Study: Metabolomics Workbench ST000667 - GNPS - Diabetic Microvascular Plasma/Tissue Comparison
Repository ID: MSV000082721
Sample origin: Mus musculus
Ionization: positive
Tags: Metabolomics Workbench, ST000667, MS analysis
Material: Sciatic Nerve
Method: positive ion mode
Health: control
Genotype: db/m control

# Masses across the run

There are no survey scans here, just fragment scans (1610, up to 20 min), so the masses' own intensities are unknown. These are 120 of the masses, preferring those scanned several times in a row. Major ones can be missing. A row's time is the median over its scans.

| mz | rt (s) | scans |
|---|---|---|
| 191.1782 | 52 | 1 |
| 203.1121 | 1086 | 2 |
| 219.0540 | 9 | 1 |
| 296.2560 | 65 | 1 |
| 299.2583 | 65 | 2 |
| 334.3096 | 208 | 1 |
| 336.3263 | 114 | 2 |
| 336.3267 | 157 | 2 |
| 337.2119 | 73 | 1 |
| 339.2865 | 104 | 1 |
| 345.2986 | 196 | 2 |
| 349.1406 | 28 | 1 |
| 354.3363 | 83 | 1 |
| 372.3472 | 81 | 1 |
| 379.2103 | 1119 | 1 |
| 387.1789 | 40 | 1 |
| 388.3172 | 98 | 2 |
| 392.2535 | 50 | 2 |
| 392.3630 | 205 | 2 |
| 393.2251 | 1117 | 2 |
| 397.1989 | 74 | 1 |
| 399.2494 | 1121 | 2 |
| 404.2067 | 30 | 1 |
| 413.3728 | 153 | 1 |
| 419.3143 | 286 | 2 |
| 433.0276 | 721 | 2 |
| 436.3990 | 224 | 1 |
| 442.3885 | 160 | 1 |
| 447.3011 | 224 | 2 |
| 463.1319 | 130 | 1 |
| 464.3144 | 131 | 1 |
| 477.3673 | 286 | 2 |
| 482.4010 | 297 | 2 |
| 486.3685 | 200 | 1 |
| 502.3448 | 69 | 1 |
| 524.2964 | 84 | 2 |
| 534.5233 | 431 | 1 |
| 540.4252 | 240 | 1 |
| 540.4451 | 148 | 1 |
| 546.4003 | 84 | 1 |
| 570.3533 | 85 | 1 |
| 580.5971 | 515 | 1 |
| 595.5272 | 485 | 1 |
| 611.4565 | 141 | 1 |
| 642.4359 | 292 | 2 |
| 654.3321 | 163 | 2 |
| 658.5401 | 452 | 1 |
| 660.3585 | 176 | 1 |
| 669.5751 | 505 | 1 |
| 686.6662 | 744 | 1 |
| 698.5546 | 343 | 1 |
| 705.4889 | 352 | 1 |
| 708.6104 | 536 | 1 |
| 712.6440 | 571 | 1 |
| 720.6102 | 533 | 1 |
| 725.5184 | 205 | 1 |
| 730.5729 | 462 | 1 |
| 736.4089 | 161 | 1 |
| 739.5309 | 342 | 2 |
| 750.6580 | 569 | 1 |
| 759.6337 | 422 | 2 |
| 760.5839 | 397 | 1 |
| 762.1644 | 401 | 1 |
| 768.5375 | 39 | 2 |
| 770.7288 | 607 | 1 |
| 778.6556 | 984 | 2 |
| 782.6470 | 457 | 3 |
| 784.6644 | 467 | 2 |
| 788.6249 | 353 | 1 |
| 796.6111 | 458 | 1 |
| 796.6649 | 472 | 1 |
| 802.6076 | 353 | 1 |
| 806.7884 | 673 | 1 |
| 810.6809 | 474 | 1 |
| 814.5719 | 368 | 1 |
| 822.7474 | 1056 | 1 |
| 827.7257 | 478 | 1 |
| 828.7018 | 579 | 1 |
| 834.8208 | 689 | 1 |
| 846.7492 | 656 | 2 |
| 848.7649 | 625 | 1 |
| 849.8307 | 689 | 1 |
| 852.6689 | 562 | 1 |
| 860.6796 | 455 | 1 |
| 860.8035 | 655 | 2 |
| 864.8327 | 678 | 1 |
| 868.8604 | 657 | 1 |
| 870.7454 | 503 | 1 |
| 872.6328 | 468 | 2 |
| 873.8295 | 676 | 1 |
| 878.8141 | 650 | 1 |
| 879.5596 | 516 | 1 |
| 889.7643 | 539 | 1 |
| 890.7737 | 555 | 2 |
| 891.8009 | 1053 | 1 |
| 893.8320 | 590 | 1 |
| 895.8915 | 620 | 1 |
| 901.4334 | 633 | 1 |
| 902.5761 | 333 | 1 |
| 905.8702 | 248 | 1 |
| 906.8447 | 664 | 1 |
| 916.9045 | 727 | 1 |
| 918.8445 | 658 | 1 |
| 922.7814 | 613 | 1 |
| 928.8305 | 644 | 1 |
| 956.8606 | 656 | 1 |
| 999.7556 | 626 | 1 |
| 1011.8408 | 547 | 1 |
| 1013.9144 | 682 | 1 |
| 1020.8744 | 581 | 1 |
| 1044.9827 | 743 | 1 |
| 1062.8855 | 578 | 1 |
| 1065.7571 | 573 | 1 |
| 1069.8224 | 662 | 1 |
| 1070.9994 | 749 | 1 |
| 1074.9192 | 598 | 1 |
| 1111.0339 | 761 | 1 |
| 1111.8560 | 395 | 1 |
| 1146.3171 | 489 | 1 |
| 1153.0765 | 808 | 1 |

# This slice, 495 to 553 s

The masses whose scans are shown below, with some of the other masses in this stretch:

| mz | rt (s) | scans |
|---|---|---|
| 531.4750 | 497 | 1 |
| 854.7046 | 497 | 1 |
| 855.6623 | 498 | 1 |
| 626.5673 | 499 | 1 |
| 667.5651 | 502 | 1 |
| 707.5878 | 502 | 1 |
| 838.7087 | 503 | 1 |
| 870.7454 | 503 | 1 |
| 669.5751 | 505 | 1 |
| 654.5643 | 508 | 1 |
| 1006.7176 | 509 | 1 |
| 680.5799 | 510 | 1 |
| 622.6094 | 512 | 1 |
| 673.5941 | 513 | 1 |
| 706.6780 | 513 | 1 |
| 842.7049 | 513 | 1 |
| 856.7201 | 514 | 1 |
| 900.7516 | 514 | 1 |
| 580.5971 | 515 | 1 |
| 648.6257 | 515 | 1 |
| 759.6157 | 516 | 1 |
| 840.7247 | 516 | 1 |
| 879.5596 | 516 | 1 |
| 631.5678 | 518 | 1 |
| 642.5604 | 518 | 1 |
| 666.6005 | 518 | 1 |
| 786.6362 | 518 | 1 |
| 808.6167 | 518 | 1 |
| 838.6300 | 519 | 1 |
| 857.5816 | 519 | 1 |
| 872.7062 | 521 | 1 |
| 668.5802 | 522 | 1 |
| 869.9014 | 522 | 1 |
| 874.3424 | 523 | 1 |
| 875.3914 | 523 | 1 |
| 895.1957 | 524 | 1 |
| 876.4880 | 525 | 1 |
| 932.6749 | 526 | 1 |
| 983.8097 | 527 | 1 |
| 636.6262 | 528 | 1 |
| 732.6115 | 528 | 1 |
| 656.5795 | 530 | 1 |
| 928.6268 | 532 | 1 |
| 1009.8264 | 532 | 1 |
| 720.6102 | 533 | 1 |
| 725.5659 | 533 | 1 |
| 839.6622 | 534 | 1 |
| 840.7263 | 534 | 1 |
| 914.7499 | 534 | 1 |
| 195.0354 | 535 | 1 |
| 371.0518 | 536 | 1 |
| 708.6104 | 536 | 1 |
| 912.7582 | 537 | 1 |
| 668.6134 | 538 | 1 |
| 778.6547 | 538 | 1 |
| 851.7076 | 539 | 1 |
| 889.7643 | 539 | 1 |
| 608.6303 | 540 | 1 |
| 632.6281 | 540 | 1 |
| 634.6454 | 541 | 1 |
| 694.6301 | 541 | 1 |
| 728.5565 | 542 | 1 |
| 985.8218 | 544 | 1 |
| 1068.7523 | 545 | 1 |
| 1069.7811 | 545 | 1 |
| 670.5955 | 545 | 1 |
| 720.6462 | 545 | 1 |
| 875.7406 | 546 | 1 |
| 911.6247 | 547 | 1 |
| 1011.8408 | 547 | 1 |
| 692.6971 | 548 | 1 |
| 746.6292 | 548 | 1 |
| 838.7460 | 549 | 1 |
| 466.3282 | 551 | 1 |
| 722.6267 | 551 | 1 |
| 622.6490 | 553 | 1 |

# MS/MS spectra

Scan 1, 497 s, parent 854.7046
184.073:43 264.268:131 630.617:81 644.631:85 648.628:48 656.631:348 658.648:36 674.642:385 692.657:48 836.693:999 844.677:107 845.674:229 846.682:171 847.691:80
Likely formula C50H95NO9 ([M+H]+, ion C50H96NO9+).
Peak formulas, by exact mass:
- 264.268 = C18H34N+
- 630.617 = C42H80NO2+
- 644.631 = C43H82NO2+
- 648.628 = C42H82NO3+
- 656.631 = C44H82NO2+
- 674.642 = C44H84NO3+
- 692.657 = C44H86NO4+
- 836.693 = C50H94NO8+

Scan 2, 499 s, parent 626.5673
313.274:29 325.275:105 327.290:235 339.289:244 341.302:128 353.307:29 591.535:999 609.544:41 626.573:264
DG 35:1, C38H72O5, [M+NH4]+; diacylglycerol by its class-specific fragments.
Peak formulas, by exact mass:
- 325.275 = C20H37O3+
- 327.290 = C20H39O3+
- 339.289 = C21H39O3+
- 591.535 = C38H71O4+
- 609.544 = C38H73O5+
- 626.573 = C38H76NO5+ precursor

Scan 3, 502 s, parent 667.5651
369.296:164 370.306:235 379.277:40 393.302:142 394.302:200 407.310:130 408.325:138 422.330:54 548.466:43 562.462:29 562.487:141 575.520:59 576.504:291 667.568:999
Mass differences fit C3H9NO2 to 576.504. No formula scored well. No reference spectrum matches.

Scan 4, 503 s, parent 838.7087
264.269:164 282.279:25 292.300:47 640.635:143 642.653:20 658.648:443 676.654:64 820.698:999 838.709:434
Likely formula C50H95NO8 ([M+H]+, ion C50H96NO8+).
Peak formulas, by exact mass:
- 264.269 = C18H34N+
- 292.300 = C20H38N+
- 640.635 = C44H82NO+
- 658.648 = C44H84NO2+
- 820.698 = C50H94NO7+
- 838.709 = C50H96NO8+ precursor

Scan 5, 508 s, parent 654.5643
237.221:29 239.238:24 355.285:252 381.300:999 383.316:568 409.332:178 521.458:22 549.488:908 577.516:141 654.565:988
[M+NH4]+ of TG 36:1, C39H72O6 (rule-based lipid annotation). Sum composition; the individual chains are not resolved.
Peak formulas, by exact mass:
- 355.285 = C21H39O4+
- 381.300 = C23H41O4+
- 383.316 = C23H43O4+
- 409.332 = C25H45O4+
- 549.488 = C35H65O4+
- 577.516 = C37H69O4+
- 654.565 = C39H76NO6+ precursor

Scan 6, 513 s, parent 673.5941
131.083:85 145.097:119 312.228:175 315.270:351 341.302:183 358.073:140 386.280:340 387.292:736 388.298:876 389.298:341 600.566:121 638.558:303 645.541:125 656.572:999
Mass differences fit NH3 to 656.572, H2O + NH3 to 638.558. Low-mass fragments fit 145.097 C6H13N2O2+. No formula scored well. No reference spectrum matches.

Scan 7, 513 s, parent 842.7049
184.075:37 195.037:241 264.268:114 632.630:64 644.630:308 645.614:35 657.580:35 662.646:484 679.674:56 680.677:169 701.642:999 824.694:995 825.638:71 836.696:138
Likely formula C49H95NO9 ([M+H]+, ion C49H96NO9+).
Peak formulas, by exact mass:
- 264.268 = C18H34N+
- 632.630 = C42H82NO2+
- 644.630 = C43H82NO2+
- 662.646 = C43H84NO3+
- 679.674 = C48H87O+
- 680.677 = C47H86NO+
- 701.642 = C46H85O4+
- 824.694 = C49H94NO8+

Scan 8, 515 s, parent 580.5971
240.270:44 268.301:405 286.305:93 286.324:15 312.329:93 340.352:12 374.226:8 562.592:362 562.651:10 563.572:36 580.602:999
Likely formula C38H77NO2 ([M+H]+, ion C38H78NO2+).
Peak formulas, by exact mass:
- 240.270 = C16H34N+
- 268.301 = C18H38N+
- 312.329 = C20H42NO+
- 562.592 = C38H76NO+
- 580.602 = C38H78NO2+ precursor
Chance of each structure for C38H77NO2 [M+H]+:
- N-[(2S,3R)-3-hydroxyoctadecan-2-yl]icosanamide, CCCCCCCCCCCCCCCCCCCC(=O)NC(C)C(O)CCCCCCCCCCCCCCC: 0.29
- N-(1-hydroxyoctadecan-2-yl)icosanamide, CCCCCCCCCCCCCCCCCCCC(=O)NC(CO)CCCCCCCCCCCCCCCC: 0.10
- other: 0.61

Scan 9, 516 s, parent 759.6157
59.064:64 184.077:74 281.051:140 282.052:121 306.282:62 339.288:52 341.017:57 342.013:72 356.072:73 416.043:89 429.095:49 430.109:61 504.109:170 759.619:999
Likely siloxane background ion. A better scan would help confirm this.

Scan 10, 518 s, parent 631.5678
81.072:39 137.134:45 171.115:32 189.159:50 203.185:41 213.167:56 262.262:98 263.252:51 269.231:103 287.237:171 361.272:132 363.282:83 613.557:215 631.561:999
Low-mass fragments fit 137.134 C10H17+. No formula scored well. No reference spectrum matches.

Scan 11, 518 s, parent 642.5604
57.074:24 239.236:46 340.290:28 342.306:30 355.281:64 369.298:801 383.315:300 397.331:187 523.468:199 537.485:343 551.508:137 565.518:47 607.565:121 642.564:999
Likely formula C38H72O6 ([M+NH4]+, ion C38H76NO6+).
Peak formulas, by exact mass:
- 239.236 = C16H31O+
- 369.298 = C22H41O4+
- 383.315 = C23H43O4+
- 397.331 = C24H45O4+
- 537.485 = C34H65O4+
- 565.518 = C36H69O4+
- 642.564 = C38H76NO6+ precursor

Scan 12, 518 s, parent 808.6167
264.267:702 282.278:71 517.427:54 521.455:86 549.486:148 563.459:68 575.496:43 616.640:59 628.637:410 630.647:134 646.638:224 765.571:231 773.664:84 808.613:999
[M+Na]+ of PE O-40:2, C45H88NO7P. Another ion of the same compound would help confirm this.
Peak formulas, by exact mass:
- 282.278 = C18H36NO+
- 808.613 = C45H88NNaO7P+ precursor

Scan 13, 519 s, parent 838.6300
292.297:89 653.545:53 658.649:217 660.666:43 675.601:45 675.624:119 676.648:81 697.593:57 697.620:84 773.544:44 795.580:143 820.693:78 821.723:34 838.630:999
Lipid: PE 43:4 (C48H88NO8P, [M+H]+). Sum composition; the individual chains are not resolved.
Peak formulas, by exact mass:
- 653.545 = C36H78O7P+
- 658.649 = C44H84NO2+
- 660.666 = C44H86NO2+
- 697.593 = C42H82O5P+
- 697.620 = C46H81O4+
- 838.630 = C48H89NO8P+ precursor

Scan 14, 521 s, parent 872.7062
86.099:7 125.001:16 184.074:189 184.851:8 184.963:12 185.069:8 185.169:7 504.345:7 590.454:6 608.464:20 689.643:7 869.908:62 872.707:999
[M+H]+ of PC 42:1, C50H98NO8P (rule-based lipid annotation). Only the total of carbons and double bonds is known.
Peak formulas, by exact mass:
- 125.001 = C2H6O4P+
- 184.074 = C5H15NO4P+
- 608.464 = C32H67NO7P+
- 872.707 = C50H99NO8P+ precursor

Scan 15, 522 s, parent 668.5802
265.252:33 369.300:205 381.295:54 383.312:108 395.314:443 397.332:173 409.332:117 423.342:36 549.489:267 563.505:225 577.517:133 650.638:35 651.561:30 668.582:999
Ion formula probably C40H78NO6+.
Peak formulas, by exact mass:
- 265.252 = C18H33O+
- 369.300 = C22H41O4+
- 395.314 = C24H43O4+
- 397.332 = C24H45O4+
- 409.332 = C25H45O4+
- 549.489 = C35H65O4+
- 563.505 = C36H67O4+
- 577.517 = C37H69O4+
- 651.561 = C40H75O6+
- 668.582 = C40H78NO6+ precursor

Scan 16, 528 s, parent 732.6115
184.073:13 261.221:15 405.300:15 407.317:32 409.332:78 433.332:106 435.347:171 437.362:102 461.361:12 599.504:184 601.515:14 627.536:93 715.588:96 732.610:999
Lipid: TG 42:4 (C45H78O6, [M+NH4]+). Only the total of carbons and double bonds is known.
Peak formulas, by exact mass:
- 261.221 = C18H29O+
- 405.300 = C25H41O4+
- 407.317 = C25H43O4+
- 409.332 = C25H45O4+
- 433.332 = C27H45O4+
- 435.347 = C27H47O4+
- 437.362 = C27H49O4+
- 461.361 = C29H49O4+
- 599.504 = C39H67O4+
- 601.515 = C39H69O4+
- 627.536 = C41H71O4+
- 715.588 = C45H79O6+
- 732.610 = C45H82NO6+ precursor

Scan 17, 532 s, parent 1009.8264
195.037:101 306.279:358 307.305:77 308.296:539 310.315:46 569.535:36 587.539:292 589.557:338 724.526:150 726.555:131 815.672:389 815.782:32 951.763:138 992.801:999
Ion formula probably C59H114N2O8P+.
Peak formulas, by exact mass:
- 306.279 = C20H36NO+
- 308.296 = C20H38NO+
- 724.526 = C41H75NO7P+
- 951.763 = C55H104N2O8P+
- 992.801 = C59H111NO8P+
Chance of each structure for C59H110NO8P [M+NH4]+:
- CCCCCC=CCC=CCCCCCCCC(=O)OC(COCCCCCCCCC=CCCCCCCCC)COP(=O)(O)OCCNC(=O)CCCCCCCC=CCCCCCCCC: 0.26
- other: 0.74

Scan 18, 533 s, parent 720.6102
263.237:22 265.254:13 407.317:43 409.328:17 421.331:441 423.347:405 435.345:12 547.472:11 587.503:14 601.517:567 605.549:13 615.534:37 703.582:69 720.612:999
[M+NH4]+ of TG 41:3, C44H78O6 (rule-based lipid annotation).
Peak formulas, by exact mass:
- 407.317 = C25H43O4+
- 421.331 = C26H45O4+
- 423.347 = C26H47O4+
- 601.517 = C39H69O4+
- 615.534 = C40H71O4+
- 720.612 = C44H82NO6+ precursor

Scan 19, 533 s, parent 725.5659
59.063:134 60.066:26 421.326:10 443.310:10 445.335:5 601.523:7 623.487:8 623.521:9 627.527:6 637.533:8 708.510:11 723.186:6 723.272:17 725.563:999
Comes out with scan 18, and the two masses fit one molecule, C44H78O6, as [M+NH4]+ there and [M+Na]+ here. The ion is then C44H78NaO6+.

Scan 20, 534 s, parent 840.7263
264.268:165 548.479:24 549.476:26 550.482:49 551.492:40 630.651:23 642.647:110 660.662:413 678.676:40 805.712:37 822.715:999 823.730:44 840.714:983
Likely formula C50H97NO8 ([M+H]+, ion C50H98NO8+).
Peak formulas, by exact mass:
- 264.268 = C18H34N+
- 550.482 = C34H64NO4+
- 660.662 = C44H86NO2+
- 678.676 = C44H88NO3+
- 822.715 = C50H96NO7+

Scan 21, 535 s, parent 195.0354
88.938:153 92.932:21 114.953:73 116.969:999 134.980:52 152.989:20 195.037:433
Likely inorganic or metal-containing ion.

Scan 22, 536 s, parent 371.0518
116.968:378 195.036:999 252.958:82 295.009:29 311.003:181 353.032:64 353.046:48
Likely metal adduct ion. A better scan would help confirm this.

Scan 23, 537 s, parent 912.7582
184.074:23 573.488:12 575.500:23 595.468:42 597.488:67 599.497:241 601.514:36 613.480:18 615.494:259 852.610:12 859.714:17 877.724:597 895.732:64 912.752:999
Mass differences fit NH3 to 895.732, H2O + NH3 to 877.724. No formula scored well. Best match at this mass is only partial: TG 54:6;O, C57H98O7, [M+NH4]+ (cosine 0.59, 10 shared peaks).

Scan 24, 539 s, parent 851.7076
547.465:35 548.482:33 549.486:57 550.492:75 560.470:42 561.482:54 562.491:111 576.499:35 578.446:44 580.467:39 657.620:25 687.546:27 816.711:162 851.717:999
Ion formula probably C53H96NaO6+.

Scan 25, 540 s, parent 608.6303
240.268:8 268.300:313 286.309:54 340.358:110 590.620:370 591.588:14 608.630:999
Likely formula C40H81NO2 ([M+H]+, ion C40H82NO2+).
Peak formulas, by exact mass:
- 268.300 = C18H38N+
- 286.309 = C18H40NO+
- 340.358 = C22H46NO+
- 590.620 = C40H80NO+
- 608.630 = C40H82NO2+ precursor

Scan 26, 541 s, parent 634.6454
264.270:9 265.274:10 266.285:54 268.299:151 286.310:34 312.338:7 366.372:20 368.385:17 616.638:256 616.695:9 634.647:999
The ion is C42H84NO2+.
Peak formulas, by exact mass:
- 266.285 = C18H36N+
- 268.299 = C18H38N+
- 286.310 = C18H40NO+
- 366.372 = C24H48NO+
- 616.638 = C42H82NO+
- 634.647 = C42H84NO2+ precursor

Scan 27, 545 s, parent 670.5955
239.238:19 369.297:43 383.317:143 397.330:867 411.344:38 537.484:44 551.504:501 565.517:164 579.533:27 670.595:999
Level 3: TG 37:0 | C40H76O6 | [M+NH4]+. Only the total of carbons and double bonds is known.
Peak formulas, by exact mass:
- 383.317 = C23H43O4+
- 397.330 = C24H45O4+
- 551.504 = C35H67O4+
- 565.517 = C36H69O4+
- 670.595 = C40H80NO6+ precursor

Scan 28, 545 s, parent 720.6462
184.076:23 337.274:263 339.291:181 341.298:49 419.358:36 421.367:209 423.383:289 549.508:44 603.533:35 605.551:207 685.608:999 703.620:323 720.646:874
The ion is C45H86NO5+.
Peak formulas, by exact mass:
- 337.274 = C21H37O3+
- 339.291 = C21H39O3+
- 421.367 = C27H49O3+
- 423.383 = C27H51O3+
- 605.551 = C39H73O4+
- 703.620 = C45H83O5+
- 720.646 = C45H86NO5+ precursor

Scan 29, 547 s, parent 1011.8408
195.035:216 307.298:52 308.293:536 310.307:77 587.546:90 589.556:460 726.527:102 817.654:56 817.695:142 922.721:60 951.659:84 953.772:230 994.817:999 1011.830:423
Likely formula C59H112NO8P ([M+NH4]+, ion C59H116N2O8P+).
Peak formulas, by exact mass:
- 307.298 = C21H39O+
- 308.293 = C20H38NO+
- 953.772 = C55H106N2O8P+
- 994.817 = C59H113NO8P+
Chance of each structure for C59H112NO8P [M+NH4]+:
- CCCCCC=CCC=CCCCCCCCC(=O)OC(COCCCCCCCCCCCCCCCCCC)COP(=O)(O)OCCNC(=O)CCCCCCCC=CCCCCCCCC: 0.27
- other: 0.73

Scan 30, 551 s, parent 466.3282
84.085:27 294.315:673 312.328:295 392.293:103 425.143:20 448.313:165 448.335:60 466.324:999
LPE O-18:1, C23H48NO6P, [M+H]+ (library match).
Peak formulas, by exact mass:
- 294.315 = C20H40N+
- 312.328 = C20H42NO+

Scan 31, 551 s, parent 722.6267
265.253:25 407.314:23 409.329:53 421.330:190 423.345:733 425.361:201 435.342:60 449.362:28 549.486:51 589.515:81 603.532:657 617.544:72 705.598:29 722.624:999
triacylglycerol; TG 41:2; C44H80O6; [M+NH4]+. Sum composition; the individual chains are not resolved.
Peak formulas, by exact mass:
- 409.329 = C25H45O4+
- 421.330 = C26H45O4+
- 423.345 = C26H47O4+
- 425.361 = C26H49O4+
- 549.486 = C35H65O4+
- 589.515 = C38H69O4+
- 603.532 = C39H71O4+
- 722.624 = C44H84NO6+ precursor

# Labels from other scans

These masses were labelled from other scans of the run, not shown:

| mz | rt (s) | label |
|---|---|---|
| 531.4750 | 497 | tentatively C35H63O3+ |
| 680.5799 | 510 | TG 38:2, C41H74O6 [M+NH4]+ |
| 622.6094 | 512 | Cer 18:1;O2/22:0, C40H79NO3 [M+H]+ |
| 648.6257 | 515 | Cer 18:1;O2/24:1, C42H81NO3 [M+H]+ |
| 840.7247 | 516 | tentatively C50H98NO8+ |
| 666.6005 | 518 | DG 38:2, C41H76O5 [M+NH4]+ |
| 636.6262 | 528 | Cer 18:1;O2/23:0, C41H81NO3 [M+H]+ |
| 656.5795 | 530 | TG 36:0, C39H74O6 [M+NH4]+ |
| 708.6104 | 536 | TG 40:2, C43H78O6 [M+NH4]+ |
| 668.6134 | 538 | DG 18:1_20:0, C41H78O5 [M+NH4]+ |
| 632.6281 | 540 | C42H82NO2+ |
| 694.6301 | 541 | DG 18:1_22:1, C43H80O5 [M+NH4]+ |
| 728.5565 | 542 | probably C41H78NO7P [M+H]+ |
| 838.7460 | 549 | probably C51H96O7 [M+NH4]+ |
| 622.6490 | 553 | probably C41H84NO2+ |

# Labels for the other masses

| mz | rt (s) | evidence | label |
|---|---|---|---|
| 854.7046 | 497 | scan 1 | probably C50H95NO9 [M+H]+ |
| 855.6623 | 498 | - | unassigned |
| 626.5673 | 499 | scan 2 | DG 35:1, C38H72O5 [M+NH4]+ |
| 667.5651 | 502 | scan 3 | unassigned |
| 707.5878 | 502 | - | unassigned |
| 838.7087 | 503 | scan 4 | probably C50H95NO8 [M+H]+ |
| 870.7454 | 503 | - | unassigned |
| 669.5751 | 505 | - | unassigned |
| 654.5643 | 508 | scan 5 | TG 36:1, C39H72O6 [M+NH4]+ |
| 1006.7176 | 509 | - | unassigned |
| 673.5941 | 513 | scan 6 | unassigned |
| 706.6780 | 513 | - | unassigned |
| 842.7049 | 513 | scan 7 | probably C49H95NO9 [M+H]+ |
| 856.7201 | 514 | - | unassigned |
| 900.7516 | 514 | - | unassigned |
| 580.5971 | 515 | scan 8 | probably C38H77NO2 [M+H]+ |
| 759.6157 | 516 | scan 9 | probably a siloxane background ion |
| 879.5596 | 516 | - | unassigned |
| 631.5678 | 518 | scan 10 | unassigned |
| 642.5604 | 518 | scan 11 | probably C38H72O6 [M+NH4]+ |
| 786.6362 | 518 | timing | probably [M+H]+ of the molecule that gives 808.6167 (likely PE O-40:2) |
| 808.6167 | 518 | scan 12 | likely PE O-40:2, C45H88NO7P [M+Na]+ |
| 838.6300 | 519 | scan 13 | PE 43:4, C48H88NO8P [M+H]+ |
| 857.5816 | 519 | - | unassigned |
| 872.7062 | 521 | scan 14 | PC 42:1, C50H98NO8P [M+H]+ |
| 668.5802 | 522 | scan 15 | tentatively C40H78NO6+ |
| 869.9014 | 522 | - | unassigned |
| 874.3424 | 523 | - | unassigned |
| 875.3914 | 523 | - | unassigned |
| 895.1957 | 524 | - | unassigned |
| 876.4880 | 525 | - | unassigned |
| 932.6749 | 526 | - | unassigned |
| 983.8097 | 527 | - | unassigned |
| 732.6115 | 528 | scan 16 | TG 42:4, C45H78O6 [M+NH4]+ |
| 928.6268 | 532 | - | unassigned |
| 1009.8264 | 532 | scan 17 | tentatively C59H114N2O8P+ |
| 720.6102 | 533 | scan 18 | TG 41:3, C44H78O6 [M+NH4]+ |
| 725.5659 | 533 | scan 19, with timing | probably [M+Na]+ of the molecule that gives 720.6102 (TG 41:3) |
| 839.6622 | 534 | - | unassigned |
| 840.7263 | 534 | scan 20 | probably C50H97NO8 [M+H]+ |
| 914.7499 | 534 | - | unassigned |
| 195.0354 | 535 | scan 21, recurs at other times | probably an inorganic or metal-containing ion (perhaps background, or a peak's tail) |
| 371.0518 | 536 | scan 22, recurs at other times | probably a metal adduct ion (perhaps background, or a peak's tail) |
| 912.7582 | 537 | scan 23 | unassigned |
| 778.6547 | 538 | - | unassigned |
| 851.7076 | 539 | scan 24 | tentatively C53H96NaO6+ |
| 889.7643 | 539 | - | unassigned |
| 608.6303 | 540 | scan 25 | probably C40H81NO2 [M+H]+ |
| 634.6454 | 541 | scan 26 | C42H84NO2+ |
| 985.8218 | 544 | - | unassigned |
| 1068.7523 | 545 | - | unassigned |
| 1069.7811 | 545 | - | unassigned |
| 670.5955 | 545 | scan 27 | TG 37:0, C40H76O6 [M+NH4]+ |
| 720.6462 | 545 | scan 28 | C45H86NO5+ |
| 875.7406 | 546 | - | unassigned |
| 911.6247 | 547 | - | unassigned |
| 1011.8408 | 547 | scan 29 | probably C59H112NO8P [M+NH4]+ |
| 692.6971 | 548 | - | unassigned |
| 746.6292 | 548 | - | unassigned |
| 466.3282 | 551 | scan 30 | putatively LPE O-18:1, C23H48NO6P [M+H]+ |
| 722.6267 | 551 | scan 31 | TG 41:2, C44H80O6 [M+NH4]+ |

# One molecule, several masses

- At 518 s, 2 masses probably come from one molecule, likely PE O-40:2 (C45H88NO7P): 808.6167 [M+Na]+ and 786.6362 [M+H]+.
- At 533 s, 2 masses probably come from one molecule, TG 41:3 (C44H78O6): 720.6102 [M+NH4]+ and 725.5659 [M+Na]+.